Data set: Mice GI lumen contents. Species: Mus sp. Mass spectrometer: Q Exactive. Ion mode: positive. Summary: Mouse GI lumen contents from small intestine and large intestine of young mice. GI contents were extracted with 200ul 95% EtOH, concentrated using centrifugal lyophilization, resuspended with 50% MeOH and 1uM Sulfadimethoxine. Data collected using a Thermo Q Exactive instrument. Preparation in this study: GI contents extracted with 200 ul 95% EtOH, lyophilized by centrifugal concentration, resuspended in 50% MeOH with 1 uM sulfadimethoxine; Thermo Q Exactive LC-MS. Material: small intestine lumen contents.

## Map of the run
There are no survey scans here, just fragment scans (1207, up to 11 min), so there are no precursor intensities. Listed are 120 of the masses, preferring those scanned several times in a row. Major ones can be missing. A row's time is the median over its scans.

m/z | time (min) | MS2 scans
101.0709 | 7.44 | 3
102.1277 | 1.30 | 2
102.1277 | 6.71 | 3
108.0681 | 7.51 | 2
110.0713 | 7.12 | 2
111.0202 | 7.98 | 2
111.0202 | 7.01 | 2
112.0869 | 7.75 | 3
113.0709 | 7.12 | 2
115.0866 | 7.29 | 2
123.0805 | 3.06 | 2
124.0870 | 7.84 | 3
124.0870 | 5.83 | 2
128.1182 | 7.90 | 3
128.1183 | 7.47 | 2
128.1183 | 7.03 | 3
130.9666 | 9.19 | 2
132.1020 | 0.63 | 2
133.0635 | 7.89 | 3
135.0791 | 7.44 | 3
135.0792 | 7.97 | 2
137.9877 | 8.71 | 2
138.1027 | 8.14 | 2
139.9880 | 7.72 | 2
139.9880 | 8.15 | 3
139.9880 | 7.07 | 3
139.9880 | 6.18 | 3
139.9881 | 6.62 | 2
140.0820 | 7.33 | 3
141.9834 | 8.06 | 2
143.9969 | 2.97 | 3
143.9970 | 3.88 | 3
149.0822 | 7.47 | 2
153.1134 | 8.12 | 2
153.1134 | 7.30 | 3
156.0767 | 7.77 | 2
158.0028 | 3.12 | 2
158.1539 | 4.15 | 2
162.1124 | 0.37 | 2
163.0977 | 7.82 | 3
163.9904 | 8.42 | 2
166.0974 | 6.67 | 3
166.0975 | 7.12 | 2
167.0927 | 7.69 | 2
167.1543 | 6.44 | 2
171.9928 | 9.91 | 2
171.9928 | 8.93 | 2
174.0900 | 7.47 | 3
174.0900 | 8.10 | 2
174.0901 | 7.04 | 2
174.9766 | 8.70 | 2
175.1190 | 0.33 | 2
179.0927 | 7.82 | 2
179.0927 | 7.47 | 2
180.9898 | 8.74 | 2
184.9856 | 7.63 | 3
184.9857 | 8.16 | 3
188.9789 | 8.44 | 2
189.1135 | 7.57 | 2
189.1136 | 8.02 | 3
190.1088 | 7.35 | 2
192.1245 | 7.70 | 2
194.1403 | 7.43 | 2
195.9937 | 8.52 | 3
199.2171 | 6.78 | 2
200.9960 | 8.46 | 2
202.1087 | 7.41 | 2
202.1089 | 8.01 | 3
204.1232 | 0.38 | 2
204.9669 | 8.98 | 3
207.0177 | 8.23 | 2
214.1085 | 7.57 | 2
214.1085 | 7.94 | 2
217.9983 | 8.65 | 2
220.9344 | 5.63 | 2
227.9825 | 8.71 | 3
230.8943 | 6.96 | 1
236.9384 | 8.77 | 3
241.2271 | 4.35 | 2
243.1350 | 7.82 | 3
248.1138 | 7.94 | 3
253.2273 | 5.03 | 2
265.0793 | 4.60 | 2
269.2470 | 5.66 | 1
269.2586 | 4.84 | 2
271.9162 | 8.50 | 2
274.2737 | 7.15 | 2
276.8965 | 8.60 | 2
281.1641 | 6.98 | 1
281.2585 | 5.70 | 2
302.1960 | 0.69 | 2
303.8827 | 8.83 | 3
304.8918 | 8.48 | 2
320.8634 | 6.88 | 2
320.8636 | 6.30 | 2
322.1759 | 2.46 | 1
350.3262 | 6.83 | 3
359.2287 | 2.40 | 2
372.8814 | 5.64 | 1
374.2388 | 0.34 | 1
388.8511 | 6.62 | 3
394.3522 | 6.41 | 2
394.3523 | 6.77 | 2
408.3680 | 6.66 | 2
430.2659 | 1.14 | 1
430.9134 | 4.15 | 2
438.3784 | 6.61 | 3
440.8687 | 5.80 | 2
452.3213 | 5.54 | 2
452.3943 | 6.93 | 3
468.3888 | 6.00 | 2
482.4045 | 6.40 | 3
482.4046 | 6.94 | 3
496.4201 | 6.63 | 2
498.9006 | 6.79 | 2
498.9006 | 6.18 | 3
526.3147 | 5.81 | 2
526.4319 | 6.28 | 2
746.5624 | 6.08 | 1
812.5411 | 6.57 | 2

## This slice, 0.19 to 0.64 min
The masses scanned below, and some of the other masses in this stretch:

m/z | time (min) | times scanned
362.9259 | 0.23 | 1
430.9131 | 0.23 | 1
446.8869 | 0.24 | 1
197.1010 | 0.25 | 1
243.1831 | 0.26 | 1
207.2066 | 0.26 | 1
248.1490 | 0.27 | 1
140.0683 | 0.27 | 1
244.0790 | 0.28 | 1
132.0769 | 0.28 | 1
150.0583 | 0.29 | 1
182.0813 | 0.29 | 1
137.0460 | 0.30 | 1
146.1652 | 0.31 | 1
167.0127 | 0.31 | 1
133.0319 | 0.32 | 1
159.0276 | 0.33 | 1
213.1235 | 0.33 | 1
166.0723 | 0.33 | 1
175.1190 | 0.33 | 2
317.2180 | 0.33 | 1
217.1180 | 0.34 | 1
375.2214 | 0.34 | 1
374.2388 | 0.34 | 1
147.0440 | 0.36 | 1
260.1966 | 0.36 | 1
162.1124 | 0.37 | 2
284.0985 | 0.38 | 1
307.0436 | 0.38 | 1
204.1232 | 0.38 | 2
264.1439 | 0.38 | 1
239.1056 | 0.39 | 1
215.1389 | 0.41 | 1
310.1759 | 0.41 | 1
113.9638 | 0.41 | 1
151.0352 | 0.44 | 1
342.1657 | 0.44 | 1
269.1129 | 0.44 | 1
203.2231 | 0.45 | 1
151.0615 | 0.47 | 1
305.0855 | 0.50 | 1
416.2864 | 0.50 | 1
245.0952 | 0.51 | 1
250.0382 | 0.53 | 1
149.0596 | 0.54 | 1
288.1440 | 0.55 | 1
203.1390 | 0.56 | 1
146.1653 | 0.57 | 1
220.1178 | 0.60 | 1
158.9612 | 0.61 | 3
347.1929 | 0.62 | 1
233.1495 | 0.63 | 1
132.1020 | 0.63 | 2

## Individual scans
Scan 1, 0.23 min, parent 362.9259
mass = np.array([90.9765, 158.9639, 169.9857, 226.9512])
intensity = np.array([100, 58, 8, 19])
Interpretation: Reads as salt cluster ion. Estimated probability 0.94.

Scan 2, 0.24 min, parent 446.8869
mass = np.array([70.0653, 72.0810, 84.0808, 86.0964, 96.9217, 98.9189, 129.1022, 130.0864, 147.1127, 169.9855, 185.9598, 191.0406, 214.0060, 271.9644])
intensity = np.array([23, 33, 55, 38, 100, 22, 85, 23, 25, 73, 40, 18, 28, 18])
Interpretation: Reads as inorganic or metal-containing ion. This scan alone may not settle the call. Estimated probability 0.77.

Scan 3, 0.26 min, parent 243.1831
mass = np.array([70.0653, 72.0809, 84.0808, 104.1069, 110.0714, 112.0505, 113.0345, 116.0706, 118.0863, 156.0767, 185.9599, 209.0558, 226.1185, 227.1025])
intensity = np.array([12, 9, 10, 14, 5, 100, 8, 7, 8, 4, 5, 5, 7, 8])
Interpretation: Fragments with one fitting formula: 118.0863 C5H12NO2+, 116.0706 C5H10NO2+, 113.0345 C4H5N2O2+, 112.0505 C4H6N3O+, 110.0714 C5H8N3+, 104.1069 C5H14NO+, 84.0808 C5H10N+, 72.0809 C4H10N+, 70.0653 C4H8N+. No formula scored well. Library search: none.

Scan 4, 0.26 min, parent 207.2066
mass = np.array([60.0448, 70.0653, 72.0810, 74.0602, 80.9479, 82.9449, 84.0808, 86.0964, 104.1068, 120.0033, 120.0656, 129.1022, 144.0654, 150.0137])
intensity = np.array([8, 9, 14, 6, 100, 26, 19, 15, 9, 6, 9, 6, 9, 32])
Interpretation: Ion formula probably C10H27N2O2+. This spectrum alone may not be enough to confirm it. Much of the strong signal is not assigned to this ion.

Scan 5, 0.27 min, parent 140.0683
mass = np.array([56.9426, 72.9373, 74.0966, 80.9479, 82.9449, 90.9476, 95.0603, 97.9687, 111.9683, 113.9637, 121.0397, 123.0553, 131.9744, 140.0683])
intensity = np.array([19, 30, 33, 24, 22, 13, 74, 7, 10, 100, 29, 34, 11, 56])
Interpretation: Ion formula C5H11NNaO2+; adduct and structure open. This ion alone may not settle the call. Much of the strong signal is not assigned to this ion.

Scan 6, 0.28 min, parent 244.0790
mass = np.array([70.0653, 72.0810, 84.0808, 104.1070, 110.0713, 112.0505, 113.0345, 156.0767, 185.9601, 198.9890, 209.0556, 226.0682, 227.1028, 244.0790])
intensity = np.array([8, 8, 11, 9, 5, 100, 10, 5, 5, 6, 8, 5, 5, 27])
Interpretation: Ion formula probably C8H15NNaO6+. This scan alone may not settle the call.

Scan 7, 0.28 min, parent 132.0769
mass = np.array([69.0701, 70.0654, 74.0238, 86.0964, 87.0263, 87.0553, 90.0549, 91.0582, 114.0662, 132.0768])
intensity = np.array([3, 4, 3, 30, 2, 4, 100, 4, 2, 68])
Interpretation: Likely Creatine, CN(CC(=O)O)C(=N)N (C4H9N3O2, [M+H]+). Estimated probability 0.89.
Candidates for C4H9N3O2 [M+H]+, with the chance of each: Creatine, CN(CC(=O)O)C(=N)N, p=89%; something else, p=11%
Peak formulas, by exact mass: 90.0549 = C3H8NO2+ (CH2N2 lost); 132.0768 = C4H10N3O2+ precursor

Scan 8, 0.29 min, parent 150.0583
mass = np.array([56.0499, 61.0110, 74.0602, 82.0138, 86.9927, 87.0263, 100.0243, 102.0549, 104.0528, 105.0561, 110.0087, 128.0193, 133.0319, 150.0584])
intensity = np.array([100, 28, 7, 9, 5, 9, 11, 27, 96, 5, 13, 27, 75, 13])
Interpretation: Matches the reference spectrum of Methionine. Formula C5H11NO2S, ion [M+H]+, structure CSCCC(N)C(=O)O.
Peak formulas, by exact mass: 56.0499 = C3H6N+ (C2H6O2S lost); 61.0110 = C2H5S+ (C3H7NO2 lost); 74.0602 = C3H8NO+ (C2H4OS lost); 87.0263 = C4H7S+ (CH5NO2 lost); 102.0549 = C4H8NO2+ (CH4S lost); 104.0528 = C4H10NS+ (CH2O2 lost); 133.0319 = C5H9O2S+ (NH3 lost); 150.0584 = C5H12NO2S+ precursor

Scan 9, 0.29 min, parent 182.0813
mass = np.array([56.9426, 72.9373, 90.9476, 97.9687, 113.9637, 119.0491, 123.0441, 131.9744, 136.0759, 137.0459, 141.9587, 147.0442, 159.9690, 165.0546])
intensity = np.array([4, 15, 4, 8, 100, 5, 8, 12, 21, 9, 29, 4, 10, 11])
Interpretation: Ion formula C9H12NO3+; adduct and structure open. Much of the strong signal is not assigned to this ion.

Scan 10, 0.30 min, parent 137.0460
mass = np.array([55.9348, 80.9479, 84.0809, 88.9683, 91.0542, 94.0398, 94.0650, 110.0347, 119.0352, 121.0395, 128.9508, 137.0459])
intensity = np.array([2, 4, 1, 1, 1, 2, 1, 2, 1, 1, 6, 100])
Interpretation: Ion formula C5H5N4O+; adduct and structure open.

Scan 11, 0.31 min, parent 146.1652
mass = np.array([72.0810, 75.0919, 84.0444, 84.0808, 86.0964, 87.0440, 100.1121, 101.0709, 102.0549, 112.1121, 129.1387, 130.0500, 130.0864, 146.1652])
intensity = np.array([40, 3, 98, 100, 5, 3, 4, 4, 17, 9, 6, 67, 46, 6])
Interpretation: Ion formula C7H20N3+; adduct and structure open. Much of the strong signal is not assigned to this ion.

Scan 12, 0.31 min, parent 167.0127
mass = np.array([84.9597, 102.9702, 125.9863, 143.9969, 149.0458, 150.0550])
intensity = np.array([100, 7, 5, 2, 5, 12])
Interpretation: Reads as inorganic or metal-containing ion. Estimated probability 0.80.

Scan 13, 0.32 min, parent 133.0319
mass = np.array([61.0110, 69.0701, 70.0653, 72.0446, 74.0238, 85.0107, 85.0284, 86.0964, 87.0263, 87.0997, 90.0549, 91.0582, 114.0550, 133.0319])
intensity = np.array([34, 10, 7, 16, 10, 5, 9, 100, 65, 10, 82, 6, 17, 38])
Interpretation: Elutes with scan 8, and the two masses fit one molecule, C5H11NO2S, as [M+H]+ there and [M+H-NH3]+ here. Without that clue: Losses from the precursor: CH2O2 to 87.0263. Fragments with one fitting formula: 85.0284 C4H5O2+, 72.0446 C3H6NO+, 69.0701 C5H9+. No formula scored well. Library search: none.

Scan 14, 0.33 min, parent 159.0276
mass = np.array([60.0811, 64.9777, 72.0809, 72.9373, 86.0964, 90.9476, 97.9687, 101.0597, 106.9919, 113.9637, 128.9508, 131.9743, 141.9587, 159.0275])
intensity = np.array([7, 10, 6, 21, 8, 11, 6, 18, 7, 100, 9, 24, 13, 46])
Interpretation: Ion formula C5H4N4NaO+; adduct and structure open. This ion alone may not settle the call. Much of the strong signal is not assigned to this ion.

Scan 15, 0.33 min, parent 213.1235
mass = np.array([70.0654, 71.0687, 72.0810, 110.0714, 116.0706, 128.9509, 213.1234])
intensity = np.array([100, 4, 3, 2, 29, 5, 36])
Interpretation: [M+H]+ of C10H16N2O3; a weak lead is Pro-Pro, O=C(O)C1CCCN1C(=O)C1CCCN1 or something close to it. Estimated probability 0.58.
Peak formulas, by exact mass: 70.0654 = C4H8N+; 116.0706 = C5H10NO2+ (C5H7NO lost); 213.1234 = C10H17N2O3+ precursor

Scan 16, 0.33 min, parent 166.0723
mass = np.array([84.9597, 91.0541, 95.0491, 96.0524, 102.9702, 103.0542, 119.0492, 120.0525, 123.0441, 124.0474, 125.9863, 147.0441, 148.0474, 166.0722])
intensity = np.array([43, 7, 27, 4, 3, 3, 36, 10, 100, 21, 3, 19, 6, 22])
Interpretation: Ion formula probably C6H8N5O+.

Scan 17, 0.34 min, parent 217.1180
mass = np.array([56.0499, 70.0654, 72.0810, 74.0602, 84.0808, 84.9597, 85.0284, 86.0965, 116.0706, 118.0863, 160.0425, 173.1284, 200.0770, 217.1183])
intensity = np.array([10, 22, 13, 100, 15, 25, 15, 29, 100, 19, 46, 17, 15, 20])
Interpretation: [M+H]+ of C9H16N2O4; a weak lead is H-thr-pro-oh, CC(O)C(N)C(=O)N1CCCC1C(=O)O or something close to it. Estimated probability 0.67.
Peak formulas, by exact mass: 56.0499 = C3H6N+; 70.0654 = C4H8N+; 72.0810 = C4H10N+; 74.0602 = C3H8NO+; 84.0808 = C5H10N+; 85.0284 = C4H5O2+; 86.0965 = C5H12N+; 116.0706 = C5H10NO2+; 118.0863 = C5H12NO2+ (C4H5NO2 lost); 173.1284 = C8H17N2O2+ (CO2 lost); 217.1183 = C9H17N2O4+ precursor

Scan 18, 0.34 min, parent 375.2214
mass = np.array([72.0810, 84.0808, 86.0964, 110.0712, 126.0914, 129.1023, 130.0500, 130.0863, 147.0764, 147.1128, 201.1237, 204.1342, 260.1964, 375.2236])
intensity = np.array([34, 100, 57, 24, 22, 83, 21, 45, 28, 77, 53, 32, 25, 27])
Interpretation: C16H31N4O6+; most likely C16H30N4O6 as [M+H]+. No structure assigned. Estimated probability 0.88.
Candidates for C16H30N4O6 [M+H]+, with the chance of each: aspartylleucyllysine, CC(C)CC(NC(=O)C(N)CC(=O)O)C(=O)NC(CCCCN)C(=O)O, p=27%; aspartylisoleucyllysine, CCC(C)C(NC(=O)C(N)CC(=O)O)C(=O)NC(CCCCN)C(=O)O, p=6%; leucylaspartyllysine, CC(C)CC(N)C(=O)NC(CC(=O)O)C(=O)NC(CCCCN)C(=O)O, p=4%; something else, p=63%
Peak formulas, by exact mass: 72.0810 = C4H10N+; 84.0808 = C5H10N+; 86.0964 = C5H12N+; 110.0712 = C5H8N3+; 126.0914 = C7H12NO+; 129.1023 = C6H13N2O+; 130.0500 = C5H8NO3+; 130.0863 = C6H12NO2+; 147.0764 = C5H11N2O3+; 147.1128 = C6H15N2O2+; 201.1237 = C9H17N2O3+; 204.1342 = C8H18N3O3+; 260.1964 = C12H26N3O3+; 375.2236 = C16H31N4O6+ precursor

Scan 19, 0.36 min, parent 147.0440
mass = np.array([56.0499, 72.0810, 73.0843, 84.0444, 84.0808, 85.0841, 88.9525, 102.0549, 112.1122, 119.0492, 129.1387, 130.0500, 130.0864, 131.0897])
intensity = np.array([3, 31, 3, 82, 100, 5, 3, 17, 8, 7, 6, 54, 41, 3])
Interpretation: Fragments with one fitting formula: 84.0808 C5H10N+, 84.0444 C4H6NO+, 72.0810 C4H10N+. No formula scored well. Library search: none.

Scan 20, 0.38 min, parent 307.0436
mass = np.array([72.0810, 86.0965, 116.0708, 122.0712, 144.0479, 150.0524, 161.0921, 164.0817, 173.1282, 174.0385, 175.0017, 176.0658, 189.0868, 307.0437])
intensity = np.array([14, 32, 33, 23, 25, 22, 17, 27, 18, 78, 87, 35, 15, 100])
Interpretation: Likely Inosine, O=c1nc[nH]c2c1ncn2C1OC(CO)C(O)C1O (C10H12N4O5, [M+K]+). This scan alone may not settle the call. Estimated probability 0.80.
Candidates for C10H12N4O5 [M+K]+, with the chance of each: Inosine, O=c1nc[nH]c2c1ncn2C1OC(CO)C(O)C1O, p=80%; something else, p=20%
Peak formulas, by exact mass: 72.0810 = C4H10N+; 116.0708 = C5H10NO2+; 122.0712 = C6H8N3+; 164.0817 = C8H10N3O+; 174.0385 = C4H6N4O4+•; 175.0017 = C5H4KN4O+; 176.0658 = C5H10N3O4+; 307.0437 = C10H12KN4O5+ precursor

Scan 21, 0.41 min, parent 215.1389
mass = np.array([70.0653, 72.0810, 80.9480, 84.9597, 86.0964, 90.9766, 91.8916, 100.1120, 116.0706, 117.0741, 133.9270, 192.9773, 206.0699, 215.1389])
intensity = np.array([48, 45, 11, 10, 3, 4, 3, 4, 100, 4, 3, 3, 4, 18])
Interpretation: Likely Valylproline, CC(C)C(N)C(=O)N1CCCC1C(=O)O or a close isomer (C10H18N2O3, [M+H]+). Estimated probability 0.74.
Peak formulas, by exact mass: 70.0653 = C4H8N+; 72.0810 = C4H10N+; 116.0706 = C5H10NO2+ (C5H9NO lost); 215.1389 = C10H19N2O3+ precursor

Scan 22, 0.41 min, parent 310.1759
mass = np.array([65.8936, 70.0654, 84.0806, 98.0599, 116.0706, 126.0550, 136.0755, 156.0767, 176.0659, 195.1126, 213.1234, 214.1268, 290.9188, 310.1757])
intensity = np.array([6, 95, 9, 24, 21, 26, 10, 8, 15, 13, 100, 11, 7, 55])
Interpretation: Likely Pro-Pro-Pro, O=C(O)C1CCCN1C(=O)C1CCCN1C(=O)C1CCCN1 or a close isomer (C15H23N3O4, [M+H]+). Estimated probability 0.78.
Peak formulas, by exact mass: 70.0654 = C4H8N+; 84.0806 = C5H10N+; 98.0599 = C5H8NO+; 116.0706 = C5H10NO2+; 126.0550 = C6H8NO2+; 136.0755 = C8H10NO+; 156.0767 = C6H10N3O2+; 176.0659 = C5H10N3O4+; 195.1126 = C10H15N2O2+; 213.1234 = C10H17N2O3+ (C5H7NO lost); 310.1757 = C15H24N3O4+ precursor

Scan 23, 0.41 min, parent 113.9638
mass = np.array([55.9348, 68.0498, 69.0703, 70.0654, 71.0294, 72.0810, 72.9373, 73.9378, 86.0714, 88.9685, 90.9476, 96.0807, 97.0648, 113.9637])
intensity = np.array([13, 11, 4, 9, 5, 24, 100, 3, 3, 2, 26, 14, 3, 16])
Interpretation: Likely iron adduct ion: FeC2H4NO+. Estimated probability 0.97.

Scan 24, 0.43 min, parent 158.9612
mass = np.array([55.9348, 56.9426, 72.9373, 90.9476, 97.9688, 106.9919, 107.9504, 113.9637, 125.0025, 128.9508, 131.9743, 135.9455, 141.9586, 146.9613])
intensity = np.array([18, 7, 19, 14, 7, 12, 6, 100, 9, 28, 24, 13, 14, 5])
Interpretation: Reads as inorganic or metal-containing ion. Estimated probability 0.80.

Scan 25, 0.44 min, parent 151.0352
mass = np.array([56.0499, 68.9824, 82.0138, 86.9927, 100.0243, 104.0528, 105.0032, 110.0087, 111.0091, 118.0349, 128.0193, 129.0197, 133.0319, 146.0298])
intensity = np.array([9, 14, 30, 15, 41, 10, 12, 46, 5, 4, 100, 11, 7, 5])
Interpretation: Likely magnesium adduct ion: MgC5H7N2O2+. Estimated probability 0.79.

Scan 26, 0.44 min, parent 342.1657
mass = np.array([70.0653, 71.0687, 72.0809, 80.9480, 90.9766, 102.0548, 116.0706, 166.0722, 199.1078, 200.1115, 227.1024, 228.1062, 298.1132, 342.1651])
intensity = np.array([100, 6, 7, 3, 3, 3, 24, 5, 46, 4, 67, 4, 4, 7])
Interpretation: Likely Pro-Glu-Pro, O=C(O)CCC(NC(=O)C1CCCN1)C(=O)N1CCCC1C(=O)O or a close isomer (C15H23N3O6, [M+H]+). Estimated probability 0.72.
Peak formulas, by exact mass: 70.0653 = C4H8N+; 72.0809 = C4H10N+; 116.0706 = C5H10NO2+; 199.1078 = C9H15N2O3+; 227.1024 = C10H15N2O4+; 342.1651 = C15H24N3O6+ precursor

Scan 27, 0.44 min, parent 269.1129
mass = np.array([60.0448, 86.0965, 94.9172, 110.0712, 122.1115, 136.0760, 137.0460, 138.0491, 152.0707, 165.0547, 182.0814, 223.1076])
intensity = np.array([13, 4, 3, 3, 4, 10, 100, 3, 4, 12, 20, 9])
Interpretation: Ion formula probably C12H17N2O5+.

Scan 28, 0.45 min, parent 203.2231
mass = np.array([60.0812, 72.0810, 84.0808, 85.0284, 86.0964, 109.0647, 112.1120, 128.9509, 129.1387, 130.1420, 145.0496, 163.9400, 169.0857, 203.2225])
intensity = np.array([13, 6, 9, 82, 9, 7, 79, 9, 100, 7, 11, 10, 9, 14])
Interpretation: [M+H]+ of C10H26N4; a weak lead is Spermine, NCCCNCCCCNCCCN or something close to it. Much of the strong signal is not assigned to this ion.

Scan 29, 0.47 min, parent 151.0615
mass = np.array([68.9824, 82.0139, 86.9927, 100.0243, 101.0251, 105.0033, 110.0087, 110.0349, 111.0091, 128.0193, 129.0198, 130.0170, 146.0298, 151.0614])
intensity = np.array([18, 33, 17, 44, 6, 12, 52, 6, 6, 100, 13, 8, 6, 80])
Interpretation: Ion formula C5H12NO2S+; adduct and structure open. What was isolated is the M+1 isotope of that ion.

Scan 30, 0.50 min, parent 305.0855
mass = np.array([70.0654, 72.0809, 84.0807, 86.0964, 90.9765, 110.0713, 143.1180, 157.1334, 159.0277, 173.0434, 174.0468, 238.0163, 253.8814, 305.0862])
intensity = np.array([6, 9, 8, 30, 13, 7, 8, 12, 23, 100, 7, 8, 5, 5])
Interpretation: C11H14N4NaO5+; most likely C11H14N4O5 as [M+Na]+. No structure assigned. Estimated probability 0.85.
Candidates for C11H14N4O5 [M+Na]+, with the chance of each: 1-Methylinosine, Cn1cnc2c(ncn2C2OC(CO)C(O)C2O)c1=O, p=11%; 6-O-methylinosine, COc1ncnc2c1ncn2C1OC(CO)C(O)C1O, p=5%; something else, p=84%
Peak formulas, by exact mass: 70.0654 = C4H8N+; 72.0809 = C4H10N+; 84.0807 = C5H10N+; 86.0964 = C5H12N+; 110.0713 = C5H8N3+; 159.0277 = C5H4N4NaO+; 173.0434 = C6H6N4NaO+; 305.0862 = C11H14N4NaO5+ precursor

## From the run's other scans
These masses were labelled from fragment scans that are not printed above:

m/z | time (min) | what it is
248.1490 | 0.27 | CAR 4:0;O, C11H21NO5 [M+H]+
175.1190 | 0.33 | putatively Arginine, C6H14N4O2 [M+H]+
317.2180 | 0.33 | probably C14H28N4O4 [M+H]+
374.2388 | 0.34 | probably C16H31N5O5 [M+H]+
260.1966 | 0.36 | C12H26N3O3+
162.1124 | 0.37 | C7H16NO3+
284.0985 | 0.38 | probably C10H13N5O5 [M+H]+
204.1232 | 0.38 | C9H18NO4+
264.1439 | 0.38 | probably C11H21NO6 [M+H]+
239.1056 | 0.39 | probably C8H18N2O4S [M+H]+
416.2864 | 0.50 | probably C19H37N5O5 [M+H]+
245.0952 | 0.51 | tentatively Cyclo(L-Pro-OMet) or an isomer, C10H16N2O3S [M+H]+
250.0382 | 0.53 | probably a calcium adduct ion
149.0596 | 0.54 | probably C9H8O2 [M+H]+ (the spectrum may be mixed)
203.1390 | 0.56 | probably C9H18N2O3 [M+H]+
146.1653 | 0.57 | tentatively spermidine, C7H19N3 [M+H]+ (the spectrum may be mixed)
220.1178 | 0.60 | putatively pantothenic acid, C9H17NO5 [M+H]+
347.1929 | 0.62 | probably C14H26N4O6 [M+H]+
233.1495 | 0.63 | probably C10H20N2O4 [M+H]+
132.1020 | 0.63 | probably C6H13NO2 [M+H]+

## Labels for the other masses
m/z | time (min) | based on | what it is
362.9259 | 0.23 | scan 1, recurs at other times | probably a salt cluster ion (perhaps background, or a peak's tail)
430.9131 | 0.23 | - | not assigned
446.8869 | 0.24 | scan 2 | probably an inorganic or metal-containing ion
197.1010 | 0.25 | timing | probably [M+Na]+ of the molecule that gives 175.1190 (putatively Arginine)
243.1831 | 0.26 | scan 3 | not assigned
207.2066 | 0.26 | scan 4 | tentatively C10H27N2O2+ (the spectrum may be mixed)
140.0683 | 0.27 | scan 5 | probably C5H11NNaO2+ (the spectrum may be mixed)
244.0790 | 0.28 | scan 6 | tentatively C8H15NNaO6+
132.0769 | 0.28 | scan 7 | likely Creatine, C4H9N3O2 [M+H]+
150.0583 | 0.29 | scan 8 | putatively Methionine, C5H11NO2S [M+H]+
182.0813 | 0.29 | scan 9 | probably C9H12NO3+ (the spectrum may be mixed)
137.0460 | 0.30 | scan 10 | probably C5H5N4O+
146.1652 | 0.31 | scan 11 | probably C7H20N3+ (the spectrum may be mixed)
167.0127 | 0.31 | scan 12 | probably an inorganic or metal-containing ion
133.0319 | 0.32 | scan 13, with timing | probably [M+H-NH3]+ of the molecule that gives 150.0583 (putatively Methionine)
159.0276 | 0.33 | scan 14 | probably C5H4N4NaO+ (the spectrum may be mixed)
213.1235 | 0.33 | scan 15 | tentatively Pro-Pro or an isomer, C10H16N2O3 [M+H]+
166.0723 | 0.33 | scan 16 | tentatively C6H8N5O+
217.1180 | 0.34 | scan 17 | tentatively H-thr-pro-oh or an isomer, C9H16N2O4 [M+H]+
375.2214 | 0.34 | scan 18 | probably C16H30N4O6 [M+H]+
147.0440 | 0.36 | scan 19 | not assigned
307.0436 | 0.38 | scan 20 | likely Inosine, C10H12N4O5 [M+K]+
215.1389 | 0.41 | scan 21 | likely Valylproline or an isomer, C10H18N2O3 [M+H]+
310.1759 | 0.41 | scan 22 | likely Pro-Pro-Pro or an isomer, C15H23N3O4 [M+H]+
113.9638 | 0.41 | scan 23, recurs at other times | probably an iron adduct ion (perhaps background, or a peak's tail)
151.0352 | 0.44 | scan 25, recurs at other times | probably a magnesium adduct ion (perhaps background, or a peak's tail)
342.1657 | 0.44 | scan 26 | likely Pro-Glu-Pro or an isomer, C15H23N3O6 [M+H]+
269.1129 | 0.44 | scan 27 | tentatively C12H17N2O5+
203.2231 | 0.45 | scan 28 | tentatively Spermine or an isomer, C10H26N4 [M+H]+ (the spectrum may be mixed)
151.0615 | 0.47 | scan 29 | perhaps an isotope peak of C5H12NO2S+
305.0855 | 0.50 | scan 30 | probably C11H14N4O5 [M+Na]+
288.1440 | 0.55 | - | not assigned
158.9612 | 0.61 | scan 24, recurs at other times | probably an inorganic or metal-containing ion (perhaps background, or a peak's tail)

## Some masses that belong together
- At 0.29 min, 2 masses probably come from one molecule, putatively Methionine (C5H11NO2S): 150.0583 [M+H]+ and 133.0319 [M+H-NH3]+.
- At 0.33 min, 2 masses probably come from one molecule, putatively Arginine (C6H14N4O2): 175.1190 [M+H]+ and 197.1010 [M+Na]+.